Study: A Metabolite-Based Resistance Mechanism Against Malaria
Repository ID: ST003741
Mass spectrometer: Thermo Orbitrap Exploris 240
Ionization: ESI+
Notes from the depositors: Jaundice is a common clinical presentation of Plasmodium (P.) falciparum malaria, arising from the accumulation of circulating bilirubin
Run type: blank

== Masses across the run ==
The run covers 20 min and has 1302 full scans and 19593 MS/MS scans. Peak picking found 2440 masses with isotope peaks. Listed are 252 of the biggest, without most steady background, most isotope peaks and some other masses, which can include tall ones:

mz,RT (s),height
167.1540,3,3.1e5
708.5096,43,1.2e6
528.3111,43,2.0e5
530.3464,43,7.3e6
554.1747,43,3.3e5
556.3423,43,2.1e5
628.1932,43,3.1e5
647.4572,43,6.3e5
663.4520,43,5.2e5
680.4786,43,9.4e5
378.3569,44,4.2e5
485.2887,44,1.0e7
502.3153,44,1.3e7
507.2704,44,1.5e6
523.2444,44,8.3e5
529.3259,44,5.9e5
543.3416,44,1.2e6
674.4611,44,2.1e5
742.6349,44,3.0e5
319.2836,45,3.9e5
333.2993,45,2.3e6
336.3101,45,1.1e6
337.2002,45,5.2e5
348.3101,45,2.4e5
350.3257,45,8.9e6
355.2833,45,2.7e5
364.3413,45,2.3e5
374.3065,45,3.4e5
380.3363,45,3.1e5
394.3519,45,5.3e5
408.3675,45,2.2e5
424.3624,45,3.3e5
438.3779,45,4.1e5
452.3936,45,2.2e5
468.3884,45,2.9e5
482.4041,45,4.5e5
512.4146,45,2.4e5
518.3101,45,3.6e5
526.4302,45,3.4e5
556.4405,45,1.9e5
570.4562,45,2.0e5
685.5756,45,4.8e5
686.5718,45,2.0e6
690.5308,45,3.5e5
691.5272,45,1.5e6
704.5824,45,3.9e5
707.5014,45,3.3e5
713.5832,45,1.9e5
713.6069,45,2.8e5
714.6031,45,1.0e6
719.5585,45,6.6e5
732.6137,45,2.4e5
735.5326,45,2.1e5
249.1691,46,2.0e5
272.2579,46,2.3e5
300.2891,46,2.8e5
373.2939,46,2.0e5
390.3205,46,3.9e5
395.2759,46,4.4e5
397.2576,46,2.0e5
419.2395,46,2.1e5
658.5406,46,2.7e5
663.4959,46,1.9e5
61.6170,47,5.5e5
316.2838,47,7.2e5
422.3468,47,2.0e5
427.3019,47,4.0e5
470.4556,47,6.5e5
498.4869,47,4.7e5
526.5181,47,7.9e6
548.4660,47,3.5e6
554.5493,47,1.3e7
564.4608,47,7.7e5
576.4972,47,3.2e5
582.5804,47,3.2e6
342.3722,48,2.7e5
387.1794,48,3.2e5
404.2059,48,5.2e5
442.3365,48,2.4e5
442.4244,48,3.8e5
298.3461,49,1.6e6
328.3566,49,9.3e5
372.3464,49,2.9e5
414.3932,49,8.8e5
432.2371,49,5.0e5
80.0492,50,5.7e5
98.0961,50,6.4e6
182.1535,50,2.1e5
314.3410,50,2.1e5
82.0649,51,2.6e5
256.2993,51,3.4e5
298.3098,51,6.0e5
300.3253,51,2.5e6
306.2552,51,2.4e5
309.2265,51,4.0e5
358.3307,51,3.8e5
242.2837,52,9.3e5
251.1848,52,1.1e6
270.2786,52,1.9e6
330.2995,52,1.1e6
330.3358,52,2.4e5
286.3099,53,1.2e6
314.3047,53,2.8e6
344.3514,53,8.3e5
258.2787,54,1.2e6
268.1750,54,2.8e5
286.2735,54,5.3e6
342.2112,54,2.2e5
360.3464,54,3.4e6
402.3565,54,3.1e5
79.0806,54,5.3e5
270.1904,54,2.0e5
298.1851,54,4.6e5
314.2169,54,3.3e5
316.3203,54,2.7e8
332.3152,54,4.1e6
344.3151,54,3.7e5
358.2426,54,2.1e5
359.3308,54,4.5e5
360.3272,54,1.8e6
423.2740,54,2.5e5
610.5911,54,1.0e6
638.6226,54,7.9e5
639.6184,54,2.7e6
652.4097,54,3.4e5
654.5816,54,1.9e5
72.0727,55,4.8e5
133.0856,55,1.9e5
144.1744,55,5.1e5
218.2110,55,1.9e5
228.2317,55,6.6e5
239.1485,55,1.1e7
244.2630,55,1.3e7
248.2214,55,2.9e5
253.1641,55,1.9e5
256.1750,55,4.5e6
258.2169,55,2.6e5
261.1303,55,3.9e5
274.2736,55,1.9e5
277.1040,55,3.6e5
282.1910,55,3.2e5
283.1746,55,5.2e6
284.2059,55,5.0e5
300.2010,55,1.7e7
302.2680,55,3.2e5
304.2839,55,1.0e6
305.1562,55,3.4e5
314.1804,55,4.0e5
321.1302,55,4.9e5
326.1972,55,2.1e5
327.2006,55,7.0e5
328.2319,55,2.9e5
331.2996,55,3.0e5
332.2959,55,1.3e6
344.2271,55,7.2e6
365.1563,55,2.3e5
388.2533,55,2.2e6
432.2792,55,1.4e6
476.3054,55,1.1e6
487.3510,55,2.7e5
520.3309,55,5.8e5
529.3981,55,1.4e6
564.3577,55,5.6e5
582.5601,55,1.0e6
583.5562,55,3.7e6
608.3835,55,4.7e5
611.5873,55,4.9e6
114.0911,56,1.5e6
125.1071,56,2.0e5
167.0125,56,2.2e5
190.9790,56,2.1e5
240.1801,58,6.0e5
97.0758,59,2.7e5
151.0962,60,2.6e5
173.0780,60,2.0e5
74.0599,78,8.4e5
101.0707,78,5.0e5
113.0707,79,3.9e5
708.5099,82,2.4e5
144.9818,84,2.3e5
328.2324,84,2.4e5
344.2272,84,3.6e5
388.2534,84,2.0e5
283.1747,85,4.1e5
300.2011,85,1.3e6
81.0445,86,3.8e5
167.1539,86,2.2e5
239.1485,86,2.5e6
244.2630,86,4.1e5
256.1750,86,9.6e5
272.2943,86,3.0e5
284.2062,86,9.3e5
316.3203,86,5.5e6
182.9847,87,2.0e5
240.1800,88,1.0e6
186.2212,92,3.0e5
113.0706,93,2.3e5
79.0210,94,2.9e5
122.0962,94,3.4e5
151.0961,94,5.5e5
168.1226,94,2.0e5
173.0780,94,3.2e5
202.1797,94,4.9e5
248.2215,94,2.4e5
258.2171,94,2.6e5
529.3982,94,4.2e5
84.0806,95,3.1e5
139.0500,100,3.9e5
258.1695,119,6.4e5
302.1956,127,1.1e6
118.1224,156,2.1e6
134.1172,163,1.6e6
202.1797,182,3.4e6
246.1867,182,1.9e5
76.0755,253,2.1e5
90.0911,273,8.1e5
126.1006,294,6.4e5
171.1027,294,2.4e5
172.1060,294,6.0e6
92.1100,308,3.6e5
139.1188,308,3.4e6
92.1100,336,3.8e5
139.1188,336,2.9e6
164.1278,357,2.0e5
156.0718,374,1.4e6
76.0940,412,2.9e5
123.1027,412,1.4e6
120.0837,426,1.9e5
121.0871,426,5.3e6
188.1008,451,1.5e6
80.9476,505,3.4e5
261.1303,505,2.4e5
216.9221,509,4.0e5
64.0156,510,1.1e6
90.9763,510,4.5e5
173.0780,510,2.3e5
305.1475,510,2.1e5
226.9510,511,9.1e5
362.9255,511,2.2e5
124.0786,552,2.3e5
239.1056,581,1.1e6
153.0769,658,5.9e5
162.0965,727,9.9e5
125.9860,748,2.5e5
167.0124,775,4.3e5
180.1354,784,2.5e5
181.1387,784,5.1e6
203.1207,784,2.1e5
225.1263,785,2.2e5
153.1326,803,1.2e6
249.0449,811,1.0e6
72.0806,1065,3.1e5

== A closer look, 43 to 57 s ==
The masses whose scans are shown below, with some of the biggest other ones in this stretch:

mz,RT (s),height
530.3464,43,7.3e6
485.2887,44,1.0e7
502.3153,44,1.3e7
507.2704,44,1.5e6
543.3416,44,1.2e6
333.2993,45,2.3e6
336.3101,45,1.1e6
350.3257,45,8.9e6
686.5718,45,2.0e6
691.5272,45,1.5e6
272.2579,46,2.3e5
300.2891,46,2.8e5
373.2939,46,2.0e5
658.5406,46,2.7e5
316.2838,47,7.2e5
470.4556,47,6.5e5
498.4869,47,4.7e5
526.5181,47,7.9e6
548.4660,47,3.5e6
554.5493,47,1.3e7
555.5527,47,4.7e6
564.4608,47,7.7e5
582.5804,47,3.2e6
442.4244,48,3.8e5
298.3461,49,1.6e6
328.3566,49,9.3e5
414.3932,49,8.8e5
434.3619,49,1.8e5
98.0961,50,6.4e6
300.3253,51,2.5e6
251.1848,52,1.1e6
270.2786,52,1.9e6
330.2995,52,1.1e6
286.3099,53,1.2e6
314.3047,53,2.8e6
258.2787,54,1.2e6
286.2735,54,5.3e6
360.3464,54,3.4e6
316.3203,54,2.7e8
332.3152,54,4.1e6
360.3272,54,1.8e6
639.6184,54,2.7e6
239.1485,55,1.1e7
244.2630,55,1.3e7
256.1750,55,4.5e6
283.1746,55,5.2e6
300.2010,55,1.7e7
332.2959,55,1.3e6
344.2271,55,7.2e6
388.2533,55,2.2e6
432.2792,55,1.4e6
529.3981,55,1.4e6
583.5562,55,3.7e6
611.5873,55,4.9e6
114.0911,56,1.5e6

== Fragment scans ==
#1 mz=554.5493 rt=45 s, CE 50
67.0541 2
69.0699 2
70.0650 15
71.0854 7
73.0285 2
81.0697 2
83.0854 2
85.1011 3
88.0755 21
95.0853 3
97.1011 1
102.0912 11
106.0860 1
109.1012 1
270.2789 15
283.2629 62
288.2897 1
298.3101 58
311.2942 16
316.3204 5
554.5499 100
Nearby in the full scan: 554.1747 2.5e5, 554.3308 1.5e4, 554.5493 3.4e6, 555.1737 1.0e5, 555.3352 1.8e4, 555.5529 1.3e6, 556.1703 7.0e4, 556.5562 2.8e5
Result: Composition C35H72NO3+; not identified further.
Fragment ions:
  554.5499 = C35H72NO3+ precursor
  316.3204 = C19H42NO2+
  311.2942 = C20H39O2+
  298.3101 = C19H40NO+
  283.2629 = C18H35O2+
  270.2789 = C17H36NO+
  95.0853 = C7H11+
  85.1011 = C6H13+
  71.0854 = C5H11+

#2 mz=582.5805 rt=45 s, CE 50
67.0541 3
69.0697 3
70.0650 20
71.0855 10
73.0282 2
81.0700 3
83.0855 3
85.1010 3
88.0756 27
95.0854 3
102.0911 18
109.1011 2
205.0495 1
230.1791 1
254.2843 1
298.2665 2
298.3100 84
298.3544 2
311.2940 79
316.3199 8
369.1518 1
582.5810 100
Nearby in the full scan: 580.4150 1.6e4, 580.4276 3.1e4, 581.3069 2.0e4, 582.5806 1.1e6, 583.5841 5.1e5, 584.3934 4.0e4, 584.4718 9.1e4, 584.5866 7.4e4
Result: Composition C37H76NO3+; not identified further.
Fragment ions:
  582.5810 = C37H76NO3+ precursor
  316.3199 = C19H42NO2+
  311.2940 = C20H39O2+
  298.3100 = C19H40NO+
  85.1010 = C6H13+
  71.0855 = C5H11+
  69.0697 = C5H9+

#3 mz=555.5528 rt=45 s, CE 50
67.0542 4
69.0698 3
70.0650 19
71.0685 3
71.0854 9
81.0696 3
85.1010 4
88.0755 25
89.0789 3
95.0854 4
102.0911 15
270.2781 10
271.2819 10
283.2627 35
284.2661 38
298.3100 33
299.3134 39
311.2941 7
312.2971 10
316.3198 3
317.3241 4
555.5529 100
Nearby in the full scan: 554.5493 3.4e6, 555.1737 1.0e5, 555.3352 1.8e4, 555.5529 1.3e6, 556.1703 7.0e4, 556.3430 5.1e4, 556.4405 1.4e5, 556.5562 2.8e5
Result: Composition C35H72NO3+; not identified further. What was isolated is the M+1 isotope of that ion.

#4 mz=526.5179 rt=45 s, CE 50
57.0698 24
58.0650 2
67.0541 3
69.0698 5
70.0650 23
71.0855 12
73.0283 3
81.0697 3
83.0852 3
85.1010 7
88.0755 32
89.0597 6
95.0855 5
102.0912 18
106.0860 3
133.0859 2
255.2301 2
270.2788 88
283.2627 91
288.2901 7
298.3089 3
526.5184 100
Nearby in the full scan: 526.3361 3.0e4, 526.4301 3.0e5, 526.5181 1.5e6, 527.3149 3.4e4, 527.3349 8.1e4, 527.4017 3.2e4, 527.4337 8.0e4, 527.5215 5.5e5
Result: Composition C33H68NO3+; not identified further.
Fragment ions:
  526.5184 = C33H68NO3+ precursor
  288.2901 = C17H38NO2+
  283.2627 = C18H35O2+
  270.2788 = C17H36NO+
  95.0855 = C7H11+
  85.1010 = C6H13+
  71.0855 = C5H11+
  69.0698 = C5H9+
  57.0698 = C4H9+

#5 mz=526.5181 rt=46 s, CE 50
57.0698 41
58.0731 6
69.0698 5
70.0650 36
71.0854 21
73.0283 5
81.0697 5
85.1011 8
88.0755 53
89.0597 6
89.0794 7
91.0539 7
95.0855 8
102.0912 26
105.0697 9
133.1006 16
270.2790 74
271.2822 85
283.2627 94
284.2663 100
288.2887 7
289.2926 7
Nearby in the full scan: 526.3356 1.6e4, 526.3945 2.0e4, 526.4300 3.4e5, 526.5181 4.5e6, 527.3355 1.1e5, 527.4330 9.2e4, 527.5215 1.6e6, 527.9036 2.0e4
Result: Composition C33H68NO3+; not identified further. A better scan would help confirm this.
Fragment ions:
  288.2887 = C17H38NO2+
  283.2627 = C18H35O2+
  270.2790 = C17H36NO+
  133.1006 = C10H13+
  105.0697 = C8H9+
  95.0855 = C7H11+
  91.0539 = C7H7+
  85.1011 = C6H13+
  81.0697 = C6H9+
  73.0283 = C3H5O2+
  71.0854 = C5H11+
  69.0698 = C5H9+
  57.0698 = C4H9+

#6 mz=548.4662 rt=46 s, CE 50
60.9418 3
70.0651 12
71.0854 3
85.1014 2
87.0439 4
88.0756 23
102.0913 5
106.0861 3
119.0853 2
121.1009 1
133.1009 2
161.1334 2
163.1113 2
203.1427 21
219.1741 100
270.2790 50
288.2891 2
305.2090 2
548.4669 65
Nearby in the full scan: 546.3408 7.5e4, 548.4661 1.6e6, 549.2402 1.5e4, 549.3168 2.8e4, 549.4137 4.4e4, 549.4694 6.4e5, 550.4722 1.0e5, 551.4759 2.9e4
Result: Precursor ion composition C34H62NO4+; no structure assigned.
Fragment ions:
  548.4669 = C34H62NO4+ precursor
  270.2790 = C17H36NO+
  219.1741 = C15H23O+
  203.1427 = C14H19O+

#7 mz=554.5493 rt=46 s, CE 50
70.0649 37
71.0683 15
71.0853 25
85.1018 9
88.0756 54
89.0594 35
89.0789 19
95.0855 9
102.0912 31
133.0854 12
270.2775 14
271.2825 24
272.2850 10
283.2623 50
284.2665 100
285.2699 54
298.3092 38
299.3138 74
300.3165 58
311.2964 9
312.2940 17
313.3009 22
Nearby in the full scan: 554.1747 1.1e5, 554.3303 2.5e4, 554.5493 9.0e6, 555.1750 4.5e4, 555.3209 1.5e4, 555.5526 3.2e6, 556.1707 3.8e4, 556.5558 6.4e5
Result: Composition C35H72NO3+; not identified further. A better scan would help confirm this. Much of the strong signal is not assigned to this ion.

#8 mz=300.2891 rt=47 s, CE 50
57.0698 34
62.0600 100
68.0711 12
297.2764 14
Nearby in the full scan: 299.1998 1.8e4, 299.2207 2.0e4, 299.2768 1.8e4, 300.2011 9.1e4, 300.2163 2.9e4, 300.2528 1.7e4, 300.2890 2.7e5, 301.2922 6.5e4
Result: [M+H]+ of C18H37NO2; a weak lead is Palmitoylethanolamide, CCCCCCCCCCCCCCCC(=O)NCCO or something close to it.
Fragment ions:
  62.0600 = C2H8NO+
  57.0698 = C4H9+
Ranked candidates for C18H37NO2 [M+H]+:
  Palmitoylethanolamide, CCCCCCCCCCCCCCCC(=O)NCCO (0.32)
  not listed (0.68)

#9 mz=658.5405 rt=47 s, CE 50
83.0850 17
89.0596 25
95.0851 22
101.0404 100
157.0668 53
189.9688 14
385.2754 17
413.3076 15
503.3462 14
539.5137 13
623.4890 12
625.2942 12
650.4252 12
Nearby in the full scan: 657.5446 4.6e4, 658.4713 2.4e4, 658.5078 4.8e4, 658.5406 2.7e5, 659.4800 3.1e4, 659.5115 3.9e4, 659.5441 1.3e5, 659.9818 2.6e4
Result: No confident formula. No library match.

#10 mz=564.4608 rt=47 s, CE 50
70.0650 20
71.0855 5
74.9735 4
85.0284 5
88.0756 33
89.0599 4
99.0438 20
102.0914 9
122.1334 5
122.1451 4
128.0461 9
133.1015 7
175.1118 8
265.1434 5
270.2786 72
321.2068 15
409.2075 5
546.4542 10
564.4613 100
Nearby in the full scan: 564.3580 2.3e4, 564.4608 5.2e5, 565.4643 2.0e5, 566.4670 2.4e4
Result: Ranked ion formulas (unconfirmed): C34H62NO5+, score 0.89. Under C34H62NO5+: assigned ions: 270.2786 C17H36NO+, 265.1434 C15H21O4+, 175.1118 C12H15O+, 133.1015 C10H13+, 99.0438 C5H7O2+, 85.0284 C4H5O2+, 71.0855 C5H11+. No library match.

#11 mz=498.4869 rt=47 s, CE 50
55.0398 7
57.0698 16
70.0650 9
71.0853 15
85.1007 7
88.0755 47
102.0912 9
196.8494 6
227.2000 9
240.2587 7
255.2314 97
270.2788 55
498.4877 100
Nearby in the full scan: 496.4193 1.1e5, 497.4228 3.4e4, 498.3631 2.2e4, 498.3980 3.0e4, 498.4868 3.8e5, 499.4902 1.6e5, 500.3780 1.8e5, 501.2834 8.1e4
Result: Composition C31H64NO3+; not identified further. Likely class: Fatty Acyls.
Fragment ions:
  498.4877 = C31H64NO3+ precursor
  270.2788 = C17H36NO+
  255.2314 = C16H31O2+
  227.2000 = C14H27O2+
  102.0912 = C5H12NO+
  88.0755 = C4H10NO+
  85.1007 = C6H13+
  71.0853 = C5H11+
  70.0650 = C4H8N+
  57.0698 = C4H9+

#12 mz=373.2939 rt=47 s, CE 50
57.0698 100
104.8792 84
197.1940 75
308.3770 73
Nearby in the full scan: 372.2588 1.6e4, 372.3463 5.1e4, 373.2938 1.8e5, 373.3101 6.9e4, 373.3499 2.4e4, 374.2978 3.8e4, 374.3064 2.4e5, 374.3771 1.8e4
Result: Ion formula probably C21H41O5+. Another ion of the same compound would help confirm this. Much of the strong signal is not assigned to this ion.

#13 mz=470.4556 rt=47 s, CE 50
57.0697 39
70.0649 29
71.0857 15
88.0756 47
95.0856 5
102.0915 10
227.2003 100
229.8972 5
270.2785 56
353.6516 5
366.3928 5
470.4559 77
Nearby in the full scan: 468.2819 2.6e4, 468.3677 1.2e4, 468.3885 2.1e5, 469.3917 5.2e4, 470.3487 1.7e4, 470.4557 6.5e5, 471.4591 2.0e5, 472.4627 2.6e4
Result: Ion formula probably C29H60NO3+. Likely class: Fatty Acyls.
Fragment ions:
  470.4559 = C29H60NO3+ precursor
  270.2785 = C17H36NO+
  227.2003 = C14H27O2+
  102.0915 = C5H12NO+
  95.0856 = C7H11+
  88.0756 = C4H10NO+
  71.0857 = C5H11+
  70.0649 = C4H8N+
  57.0697 = C4H9+

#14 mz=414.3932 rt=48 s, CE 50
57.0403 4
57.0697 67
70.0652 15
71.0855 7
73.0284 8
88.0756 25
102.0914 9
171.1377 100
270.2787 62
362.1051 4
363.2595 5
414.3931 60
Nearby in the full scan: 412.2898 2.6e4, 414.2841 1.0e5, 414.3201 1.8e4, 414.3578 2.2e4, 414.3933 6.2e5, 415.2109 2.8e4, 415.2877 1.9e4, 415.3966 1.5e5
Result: Ion formula probably C25H52NO3+.
Fragment ions:
  414.3931 = C25H52NO3+ precursor
  270.2787 = C17H36NO+
  171.1377 = C10H19O2+
  102.0914 = C5H12NO+
  88.0756 = C4H10NO+
  73.0284 = C3H5O2+
  71.0855 = C5H11+
  70.0652 = C4H8N+
  57.0697 = C4H9+

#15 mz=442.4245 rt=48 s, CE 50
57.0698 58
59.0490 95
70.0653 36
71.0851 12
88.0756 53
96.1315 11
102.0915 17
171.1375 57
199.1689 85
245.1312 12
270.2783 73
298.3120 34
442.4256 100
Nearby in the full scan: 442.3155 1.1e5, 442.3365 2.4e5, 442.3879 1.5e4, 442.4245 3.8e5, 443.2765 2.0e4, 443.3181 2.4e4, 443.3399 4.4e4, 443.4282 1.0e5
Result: Ion formula probably C27H56NO3+.
Fragment ions:
  442.4256 = C27H56NO3+ precursor
  270.2783 = C17H36NO+
  199.1689 = C12H23O2+
  171.1375 = C10H19O2+
  102.0915 = C5H12NO+
  88.0756 = C4H10NO+
  71.0851 = C5H11+
  70.0653 = C4H8N+
  59.0490 = C3H7O+
  57.0698 = C4H9+

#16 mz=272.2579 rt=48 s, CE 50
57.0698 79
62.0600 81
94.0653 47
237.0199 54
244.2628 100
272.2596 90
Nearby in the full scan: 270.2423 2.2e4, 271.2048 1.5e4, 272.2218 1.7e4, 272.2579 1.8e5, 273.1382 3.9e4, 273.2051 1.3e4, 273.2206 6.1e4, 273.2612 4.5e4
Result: Lipid: NAE 14:0 (C16H33NO2, [M+H]+).
Fragment ions:
  272.2596 = C16H34NO2+ precursor
  244.2628 = C15H34NO+ (loss of CO)
  94.0653 = C6H8N+
  62.0600 = C2H8NO+
  57.0698 = C4H9+

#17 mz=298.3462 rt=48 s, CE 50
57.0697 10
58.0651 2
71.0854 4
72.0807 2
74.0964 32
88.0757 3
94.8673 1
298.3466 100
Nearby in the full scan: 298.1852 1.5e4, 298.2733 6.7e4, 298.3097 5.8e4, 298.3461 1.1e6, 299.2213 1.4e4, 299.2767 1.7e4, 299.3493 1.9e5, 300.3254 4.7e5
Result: Composition C20H44N+; not identified further. Likely class: Organonitrogen compounds.
Fragment ions:
  298.3466 = C20H44N+ precursor
  74.0964 = C4H12N+
  72.0807 = C4H10N+
  71.0854 = C5H11+
  58.0651 = C3H8N+
  57.0697 = C4H9+

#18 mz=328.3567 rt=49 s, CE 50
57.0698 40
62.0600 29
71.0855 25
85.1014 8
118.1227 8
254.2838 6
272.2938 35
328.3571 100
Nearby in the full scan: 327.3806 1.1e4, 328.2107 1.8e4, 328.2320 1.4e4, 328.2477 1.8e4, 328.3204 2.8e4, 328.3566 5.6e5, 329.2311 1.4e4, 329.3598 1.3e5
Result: Composition C21H46NO+; not identified further. Likely class: Organonitrogen compounds.
Fragment ions:
  328.3571 = C21H46NO+ precursor
  272.2938 = C17H38NO+ (loss of C4H8)
  254.2838 = C17H36N+ (loss of C4H10O)
  118.1227 = C6H16NO+
  85.1014 = C6H13+
  71.0855 = C5H11+
  62.0600 = C2H8NO+
  57.0698 = C4H9+

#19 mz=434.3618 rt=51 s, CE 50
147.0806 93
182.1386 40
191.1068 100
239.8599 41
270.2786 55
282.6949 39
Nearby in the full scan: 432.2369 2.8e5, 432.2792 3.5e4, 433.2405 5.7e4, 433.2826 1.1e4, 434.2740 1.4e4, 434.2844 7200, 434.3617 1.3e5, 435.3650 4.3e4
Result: Ion formula probably C27H48NO3+.
Fragment ions:
  270.2786 = C17H36NO+
  191.1068 = C12H15O2+
  147.0806 = C10H11O+

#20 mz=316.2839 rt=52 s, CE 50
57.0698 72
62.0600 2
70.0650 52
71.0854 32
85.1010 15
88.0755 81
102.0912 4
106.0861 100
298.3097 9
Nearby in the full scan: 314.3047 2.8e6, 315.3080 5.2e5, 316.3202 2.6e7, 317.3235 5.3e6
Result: Composition C18H38NO3+; not identified further.
Fragment ions:
  106.0861 = C4H12NO2+
  88.0755 = C4H10NO+
  85.1010 = C6H13+
  71.0854 = C5H11+
  70.0650 = C4H8N+
  57.0698 = C4H9+
Ranked candidates for C18H37NO3 [M+H]+:
  N,N-bis(2-hydroxyethyl)tetradecanamide, CCCCCCCCCCCCCC(=O)N(CCO)CCO (0.25)
  not listed (0.75)

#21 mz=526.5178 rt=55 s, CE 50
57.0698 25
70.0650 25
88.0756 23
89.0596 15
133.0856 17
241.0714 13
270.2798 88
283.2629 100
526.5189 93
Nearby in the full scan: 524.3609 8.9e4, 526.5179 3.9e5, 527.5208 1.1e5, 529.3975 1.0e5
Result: Composition C33H68NO3+; not identified further.
Fragment ions:
  526.5189 = C33H68NO3+ precursor
  283.2629 = C18H35O2+
  270.2798 = C17H36NO+
  57.0698 = C4H9+

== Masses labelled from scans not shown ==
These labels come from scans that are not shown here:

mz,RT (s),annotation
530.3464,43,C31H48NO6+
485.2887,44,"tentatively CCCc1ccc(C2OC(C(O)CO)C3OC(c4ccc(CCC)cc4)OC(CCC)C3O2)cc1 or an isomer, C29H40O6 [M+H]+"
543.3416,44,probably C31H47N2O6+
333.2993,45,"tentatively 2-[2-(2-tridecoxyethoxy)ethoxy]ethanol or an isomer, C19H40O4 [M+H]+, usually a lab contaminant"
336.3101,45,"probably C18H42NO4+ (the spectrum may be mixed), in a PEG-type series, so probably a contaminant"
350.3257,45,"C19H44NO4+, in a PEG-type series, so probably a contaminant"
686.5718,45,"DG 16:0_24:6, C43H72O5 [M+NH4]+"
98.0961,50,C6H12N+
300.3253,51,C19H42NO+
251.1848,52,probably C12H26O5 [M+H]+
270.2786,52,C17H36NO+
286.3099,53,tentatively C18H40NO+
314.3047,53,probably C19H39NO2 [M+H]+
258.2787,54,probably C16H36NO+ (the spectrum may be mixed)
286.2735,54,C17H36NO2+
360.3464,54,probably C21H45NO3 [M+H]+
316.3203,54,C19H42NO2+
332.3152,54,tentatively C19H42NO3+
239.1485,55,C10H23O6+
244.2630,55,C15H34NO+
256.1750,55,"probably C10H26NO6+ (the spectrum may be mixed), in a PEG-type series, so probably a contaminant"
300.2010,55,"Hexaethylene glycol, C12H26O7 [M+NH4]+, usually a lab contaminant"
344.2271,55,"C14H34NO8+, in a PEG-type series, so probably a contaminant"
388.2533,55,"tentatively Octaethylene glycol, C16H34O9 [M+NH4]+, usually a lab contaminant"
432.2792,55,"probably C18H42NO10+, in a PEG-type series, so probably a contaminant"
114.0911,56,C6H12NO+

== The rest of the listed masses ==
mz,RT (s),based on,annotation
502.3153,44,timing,probably [M+NH4]+ of the molecule that gives 485.2887 (C29H40O6)
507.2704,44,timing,probably [M+Na]+ of the molecule that gives 485.2887 (C29H40O6)
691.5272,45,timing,probably [M+Na]+ of the molecule that gives 686.5718 (DG 16:0_24:6)
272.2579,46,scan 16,"NAE 14:0, C16H33NO2 [M+H]+"
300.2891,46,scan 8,"tentatively Palmitoylethanolamide or an isomer, C18H37NO2 [M+H]+"
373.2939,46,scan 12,tentatively C21H41O5+ (the spectrum may be mixed)
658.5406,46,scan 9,unassigned
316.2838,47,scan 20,C18H38NO3+
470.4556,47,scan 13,tentatively C29H60NO3+
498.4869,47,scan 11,C31H64NO3+
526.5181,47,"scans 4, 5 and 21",C33H68NO3+
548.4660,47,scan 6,C34H62NO4+
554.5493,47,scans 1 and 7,C35H72NO3+
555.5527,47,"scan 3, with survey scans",probably an isotope peak of 554.5493
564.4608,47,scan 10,unassigned
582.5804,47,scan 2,C37H76NO3+
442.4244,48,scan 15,tentatively C27H56NO3+
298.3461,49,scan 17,C20H44N+
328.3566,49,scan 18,C21H46NO+
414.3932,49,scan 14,tentatively C25H52NO3+
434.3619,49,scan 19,tentatively C27H48NO3+
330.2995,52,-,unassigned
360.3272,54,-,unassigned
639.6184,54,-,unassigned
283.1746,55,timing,"probably [M+H]+ of the molecule that gives 300.2010 (Hexaethylene glycol), usually a lab contaminant"
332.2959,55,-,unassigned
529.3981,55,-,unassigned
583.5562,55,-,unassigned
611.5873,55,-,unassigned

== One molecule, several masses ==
- At 44 s, 3 masses probably come from one molecule, tentatively CCCc1ccc(C2OC(C(O)CO)C3OC(c4ccc(CCC)cc4)OC(CCC)C3O2)cc1 or an isomer (C29H40O6): 485.2887 [M+H]+, 507.2704 [M+Na]+ and 502.3153 [M+NH4]+.
- At 45 s, 2 masses probably come from one molecule, DG 16:0_24:6 (C43H72O5): 686.5718 [M+NH4]+ and 691.5272 [M+Na]+.
- At 55 s, 2 masses probably come from one molecule, Hexaethylene glycol (C12H26O7), usually a lab contaminant: 300.2010 [M+NH4]+ and 283.1746 [M+H]+.